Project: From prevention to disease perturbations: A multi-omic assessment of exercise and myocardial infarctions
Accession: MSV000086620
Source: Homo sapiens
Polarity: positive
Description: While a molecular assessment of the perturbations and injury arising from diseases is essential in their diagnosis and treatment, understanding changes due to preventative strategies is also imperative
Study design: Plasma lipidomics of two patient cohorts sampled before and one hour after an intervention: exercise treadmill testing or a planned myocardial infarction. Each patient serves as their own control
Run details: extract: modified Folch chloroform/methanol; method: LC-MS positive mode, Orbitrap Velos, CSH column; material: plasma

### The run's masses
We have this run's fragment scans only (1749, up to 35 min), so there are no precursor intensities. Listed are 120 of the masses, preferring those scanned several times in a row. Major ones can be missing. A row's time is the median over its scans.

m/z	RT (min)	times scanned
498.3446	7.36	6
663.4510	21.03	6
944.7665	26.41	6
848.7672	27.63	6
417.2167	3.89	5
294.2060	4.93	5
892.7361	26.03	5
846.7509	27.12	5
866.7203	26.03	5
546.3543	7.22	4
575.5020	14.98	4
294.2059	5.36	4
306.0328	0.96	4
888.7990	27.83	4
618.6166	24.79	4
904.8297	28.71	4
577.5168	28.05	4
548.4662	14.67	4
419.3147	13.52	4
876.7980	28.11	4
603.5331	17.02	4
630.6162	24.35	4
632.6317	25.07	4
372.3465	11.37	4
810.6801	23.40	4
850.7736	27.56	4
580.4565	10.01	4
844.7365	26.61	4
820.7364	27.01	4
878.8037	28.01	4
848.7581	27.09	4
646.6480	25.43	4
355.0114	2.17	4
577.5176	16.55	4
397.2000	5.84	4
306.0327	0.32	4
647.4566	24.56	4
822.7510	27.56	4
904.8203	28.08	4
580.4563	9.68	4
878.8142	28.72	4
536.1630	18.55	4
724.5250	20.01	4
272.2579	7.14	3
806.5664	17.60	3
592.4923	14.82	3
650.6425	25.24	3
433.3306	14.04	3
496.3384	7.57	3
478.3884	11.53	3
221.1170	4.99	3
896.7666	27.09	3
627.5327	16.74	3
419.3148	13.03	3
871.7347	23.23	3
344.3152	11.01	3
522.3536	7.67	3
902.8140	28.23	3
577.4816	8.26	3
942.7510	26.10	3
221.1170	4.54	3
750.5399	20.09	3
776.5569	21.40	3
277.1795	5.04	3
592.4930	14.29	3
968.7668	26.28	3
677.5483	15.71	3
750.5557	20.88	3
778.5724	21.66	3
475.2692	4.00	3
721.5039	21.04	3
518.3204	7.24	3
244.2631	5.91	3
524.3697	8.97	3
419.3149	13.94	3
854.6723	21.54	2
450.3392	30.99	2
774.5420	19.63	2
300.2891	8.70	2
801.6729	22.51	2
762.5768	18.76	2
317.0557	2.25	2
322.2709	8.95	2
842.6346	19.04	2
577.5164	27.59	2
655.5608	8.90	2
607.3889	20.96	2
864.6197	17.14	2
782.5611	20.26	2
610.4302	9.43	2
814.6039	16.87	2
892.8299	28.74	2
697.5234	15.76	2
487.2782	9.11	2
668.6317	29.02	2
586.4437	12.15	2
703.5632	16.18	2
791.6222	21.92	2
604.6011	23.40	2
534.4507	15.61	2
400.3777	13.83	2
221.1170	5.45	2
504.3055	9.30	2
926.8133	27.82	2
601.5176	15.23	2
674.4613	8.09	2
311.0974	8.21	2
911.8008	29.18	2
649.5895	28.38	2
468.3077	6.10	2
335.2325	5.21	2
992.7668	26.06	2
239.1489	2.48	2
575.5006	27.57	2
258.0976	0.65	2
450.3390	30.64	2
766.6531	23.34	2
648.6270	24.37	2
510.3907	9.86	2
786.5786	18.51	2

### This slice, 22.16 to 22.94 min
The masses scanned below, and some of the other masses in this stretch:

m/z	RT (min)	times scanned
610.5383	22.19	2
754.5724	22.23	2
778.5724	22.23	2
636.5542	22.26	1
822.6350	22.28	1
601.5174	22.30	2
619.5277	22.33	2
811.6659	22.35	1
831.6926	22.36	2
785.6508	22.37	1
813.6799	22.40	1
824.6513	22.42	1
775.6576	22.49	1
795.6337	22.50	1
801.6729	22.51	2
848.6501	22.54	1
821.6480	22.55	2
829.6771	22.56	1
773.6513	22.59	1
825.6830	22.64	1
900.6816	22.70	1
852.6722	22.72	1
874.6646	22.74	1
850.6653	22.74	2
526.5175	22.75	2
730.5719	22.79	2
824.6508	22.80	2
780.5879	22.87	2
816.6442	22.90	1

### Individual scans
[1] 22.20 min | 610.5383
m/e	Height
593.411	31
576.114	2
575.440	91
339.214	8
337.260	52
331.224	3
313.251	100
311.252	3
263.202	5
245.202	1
Composition C37H72NO5+; not identified further. A better scan would help confirm this.

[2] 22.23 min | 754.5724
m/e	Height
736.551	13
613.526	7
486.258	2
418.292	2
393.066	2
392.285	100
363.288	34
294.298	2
Composition C43H81NO7P+; not identified further.

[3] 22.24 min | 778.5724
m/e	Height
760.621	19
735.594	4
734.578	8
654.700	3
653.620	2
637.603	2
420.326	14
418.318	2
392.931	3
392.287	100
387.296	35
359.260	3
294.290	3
Best ion formula, uncertain: C45H81NO7P+. A better scan would help confirm this.

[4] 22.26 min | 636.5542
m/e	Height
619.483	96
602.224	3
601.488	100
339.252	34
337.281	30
Best ion formula, uncertain: C39H74NO5+. Some main peaks are unassigned, so the spectrum may be mixed.

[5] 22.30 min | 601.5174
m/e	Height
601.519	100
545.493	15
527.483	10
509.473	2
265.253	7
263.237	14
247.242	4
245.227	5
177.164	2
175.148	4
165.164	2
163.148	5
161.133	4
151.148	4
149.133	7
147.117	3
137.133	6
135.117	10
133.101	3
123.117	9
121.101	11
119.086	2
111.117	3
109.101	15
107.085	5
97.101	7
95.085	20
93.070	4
Best ion formula, uncertain: C39H69O4+. Confidence 0.85.
Peak formulas, by exact mass: 601.519 C39H69O4+ precursor; 545.493 C36H65O3+ (loss of C3H4O); 527.483 C36H63O2+ (loss of C3H6O2); 509.473 C36H61O+ (loss of C3H8O3); 265.253 C18H33O+; 263.237 C18H31O+; 247.242 C18H31+; 245.227 C18H29+; 177.164 C13H21+; 175.148 C13H19+; 165.164 C12H21+; 163.148 C12H19+; 161.133 C12H17+; 151.148 C11H19+; 149.133 C11H17+; 147.117 C11H15+; 137.133 C10H17+; 135.117 C10H15+; 133.101 C10H13+; 123.117 C9H15+; 121.101 C9H13+; 119.086 C9H11+; 111.117 C8H15+; 109.101 C8H13+; 107.085 C8H11+; 97.101 C7H13+; 95.085 C7H11+; 93.070 C7H9+

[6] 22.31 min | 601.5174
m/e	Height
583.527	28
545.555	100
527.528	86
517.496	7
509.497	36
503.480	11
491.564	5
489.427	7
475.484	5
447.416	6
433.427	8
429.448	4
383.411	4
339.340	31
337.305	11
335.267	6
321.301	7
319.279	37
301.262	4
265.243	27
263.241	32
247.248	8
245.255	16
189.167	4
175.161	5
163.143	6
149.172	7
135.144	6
Best ion formula, uncertain: C39H69O4+. Some main peaks are unassigned, so the spectrum may be mixed.

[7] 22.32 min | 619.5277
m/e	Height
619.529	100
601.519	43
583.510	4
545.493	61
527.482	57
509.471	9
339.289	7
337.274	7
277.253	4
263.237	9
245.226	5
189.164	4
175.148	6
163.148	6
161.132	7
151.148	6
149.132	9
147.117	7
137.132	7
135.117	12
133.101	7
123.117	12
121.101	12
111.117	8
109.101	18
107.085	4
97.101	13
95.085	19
C39H71O5+; most likely C39H70O5 as [M+H]+. No structure assigned. Confidence 0.85.
Peak formulas, by exact mass: 619.529 C39H71O5+ precursor; 601.519 C39H69O4+ (loss of H2O); 583.510 C39H67O3+ (loss of 2 H2O); 545.493 C36H65O3+ (loss of C3H6O2); 527.482 C36H63O2+ (loss of C3H8O3); 509.471 C36H61O+; 339.289 C21H39O3+; 337.274 C21H37O3+; 277.253 C19H33O+; 263.237 C18H31O+; 245.226 C18H29+; 189.164 C14H21+; 175.148 C13H19+; 163.148 C12H19+; 161.132 C12H17+; 151.148 C11H19+; 149.132 C11H17+; 147.117 C11H15+; 137.132 C10H17+; 135.117 C10H15+; 133.101 C10H13+; 123.117 C9H15+; 121.101 C9H13+; 111.117 C8H15+; 109.101 C8H13+; 107.085 C8H11+; 97.101 C7H13+; 95.085 C7H11+

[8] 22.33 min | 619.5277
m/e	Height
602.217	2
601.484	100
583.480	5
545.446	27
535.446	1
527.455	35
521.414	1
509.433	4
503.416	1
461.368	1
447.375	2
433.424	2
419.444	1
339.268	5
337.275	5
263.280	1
Best ion formula, uncertain: C39H71O5+. Another ion of the same compound would help confirm this. Some main peaks are unassigned, so the spectrum may be mixed.

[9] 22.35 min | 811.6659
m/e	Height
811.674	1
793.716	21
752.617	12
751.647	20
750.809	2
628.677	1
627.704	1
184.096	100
Likely the lipid SM 42:3;O2 (C47H91N2O6P, [M+H]+). A better scan would help confirm this. Confidence 0.76.
Peak formulas, by exact mass: 811.674 C47H92N2O6P+ precursor; 752.617 C44H85N2O5P+•; 751.647 C45H88N2O4P+ (loss of C2H4O2); 184.096 C9H14NO3+

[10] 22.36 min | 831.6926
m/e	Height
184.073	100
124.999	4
C47H96N2O7P+; most likely C47H95N2O7P as [M+H]+. No structure assigned. Confidence 0.83.
Peak formulas, by exact mass: 184.073 C5H15NO4P+

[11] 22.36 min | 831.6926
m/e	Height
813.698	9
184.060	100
C47H96N2O7P+; most likely C47H95N2O7P as [M+H]+. No structure assigned. A better scan would help confirm this. Confidence 0.78.
Peak formulas, by exact mass: 184.060 C8H10NO4+

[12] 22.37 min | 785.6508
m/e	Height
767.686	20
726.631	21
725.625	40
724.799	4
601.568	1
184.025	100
Best ion formula, uncertain: C45H90N2O6P+. A better scan would help confirm this.

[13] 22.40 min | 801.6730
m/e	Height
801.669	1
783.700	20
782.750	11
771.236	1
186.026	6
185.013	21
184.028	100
Likely the lipid SM 41:2;O2 (C46H91N2O6P, [M+H]+). The selected precursor is its M+2 isotope peak. Confidence 0.80.

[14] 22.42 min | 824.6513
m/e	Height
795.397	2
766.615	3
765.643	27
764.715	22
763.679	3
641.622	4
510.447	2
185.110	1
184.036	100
C48H91NO7P+; most likely C48H90NO7P as [M+H]+. No structure assigned. Confidence 0.85. Class: Glycerophospholipids. A better scan would help confirm this.
Peak formulas, by exact mass: 184.036 C4H11NO5P+

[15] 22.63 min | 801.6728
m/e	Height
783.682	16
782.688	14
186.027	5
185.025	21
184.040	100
Likely the lipid SM 41:2;O2 (C46H91N2O6P, [M+H]+). The selected precursor is its M+2 isotope peak. Confidence 0.70.

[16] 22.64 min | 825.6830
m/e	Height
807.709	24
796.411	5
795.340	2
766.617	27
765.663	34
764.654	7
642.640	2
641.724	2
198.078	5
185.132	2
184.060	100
Composition C48H94N2O6P+; not identified further. A better scan would help confirm this.

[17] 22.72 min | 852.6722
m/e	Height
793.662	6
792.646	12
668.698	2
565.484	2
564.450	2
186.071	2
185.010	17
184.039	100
Likely the lipid PC O-42:5 (C50H92NO7P, [M+H]+). The selected precursor is its M+2 isotope peak. Confidence 0.72.

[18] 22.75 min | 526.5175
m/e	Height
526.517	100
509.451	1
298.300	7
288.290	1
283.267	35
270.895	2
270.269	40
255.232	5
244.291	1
Composition C33H68NO3+; not identified further. A better scan would help confirm this.

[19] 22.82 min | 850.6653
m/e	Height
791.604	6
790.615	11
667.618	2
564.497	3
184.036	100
Best ion formula, uncertain: C50H93NO7P+. A better scan would help confirm this. Confidence 0.71.
Peak formulas, by exact mass: 184.036 C4H11NO5P+

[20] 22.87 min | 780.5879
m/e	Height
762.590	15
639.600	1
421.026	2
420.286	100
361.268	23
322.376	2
Best ion formula, uncertain: C45H83NO7P+. Confidence 0.72. Class: Glycerophospholipids.
Peak formulas, by exact mass: 420.286 C21H43NO5P+

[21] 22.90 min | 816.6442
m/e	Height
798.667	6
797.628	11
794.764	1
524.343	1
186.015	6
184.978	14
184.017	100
Best ion formula, uncertain: C46H91NO8P+. A better scan would help confirm this.

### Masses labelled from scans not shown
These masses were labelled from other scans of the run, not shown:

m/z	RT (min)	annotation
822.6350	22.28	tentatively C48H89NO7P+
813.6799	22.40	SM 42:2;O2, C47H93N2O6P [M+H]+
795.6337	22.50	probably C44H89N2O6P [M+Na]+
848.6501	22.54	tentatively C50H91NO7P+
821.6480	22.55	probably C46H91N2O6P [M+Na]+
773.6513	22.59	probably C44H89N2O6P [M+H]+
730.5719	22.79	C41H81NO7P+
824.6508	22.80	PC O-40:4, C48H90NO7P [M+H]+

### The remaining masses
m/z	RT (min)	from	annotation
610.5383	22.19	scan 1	probably C37H72NO5+
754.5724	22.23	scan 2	probably C43H81NO7P+
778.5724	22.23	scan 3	tentatively C45H81NO7P+
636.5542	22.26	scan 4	tentatively C39H74NO5+ (the spectrum may be mixed)
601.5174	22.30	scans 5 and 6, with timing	probably [M+H-H2O]+ of the molecule that gives 619.5277 (C39H70O5)
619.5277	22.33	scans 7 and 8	probably C39H70O5 [M+H]+
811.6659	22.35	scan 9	likely SM 42:3;O2, C47H91N2O6P [M+H]+
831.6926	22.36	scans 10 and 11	probably C47H95N2O7P [M+H]+
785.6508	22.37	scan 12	tentatively C45H90N2O6P+
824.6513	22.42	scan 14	probably C48H90NO7P [M+H]+
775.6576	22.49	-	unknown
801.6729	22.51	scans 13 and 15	perhaps an isotope peak of C46H92N2O6P+
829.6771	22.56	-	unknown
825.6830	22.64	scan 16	probably C48H94N2O6P+
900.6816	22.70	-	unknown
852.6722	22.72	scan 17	perhaps an isotope peak of C50H93NO7P+
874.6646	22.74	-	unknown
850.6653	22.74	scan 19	tentatively C50H93NO7P+
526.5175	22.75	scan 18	probably C33H68NO3+
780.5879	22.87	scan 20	tentatively C45H83NO7P+
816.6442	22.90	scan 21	tentatively C46H91NO8P+

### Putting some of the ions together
- At 22.33 min, 2 masses probably come from one molecule, C39H70O5: 619.5277 [M+H]+ and 601.5174 [M+H-H2O]+.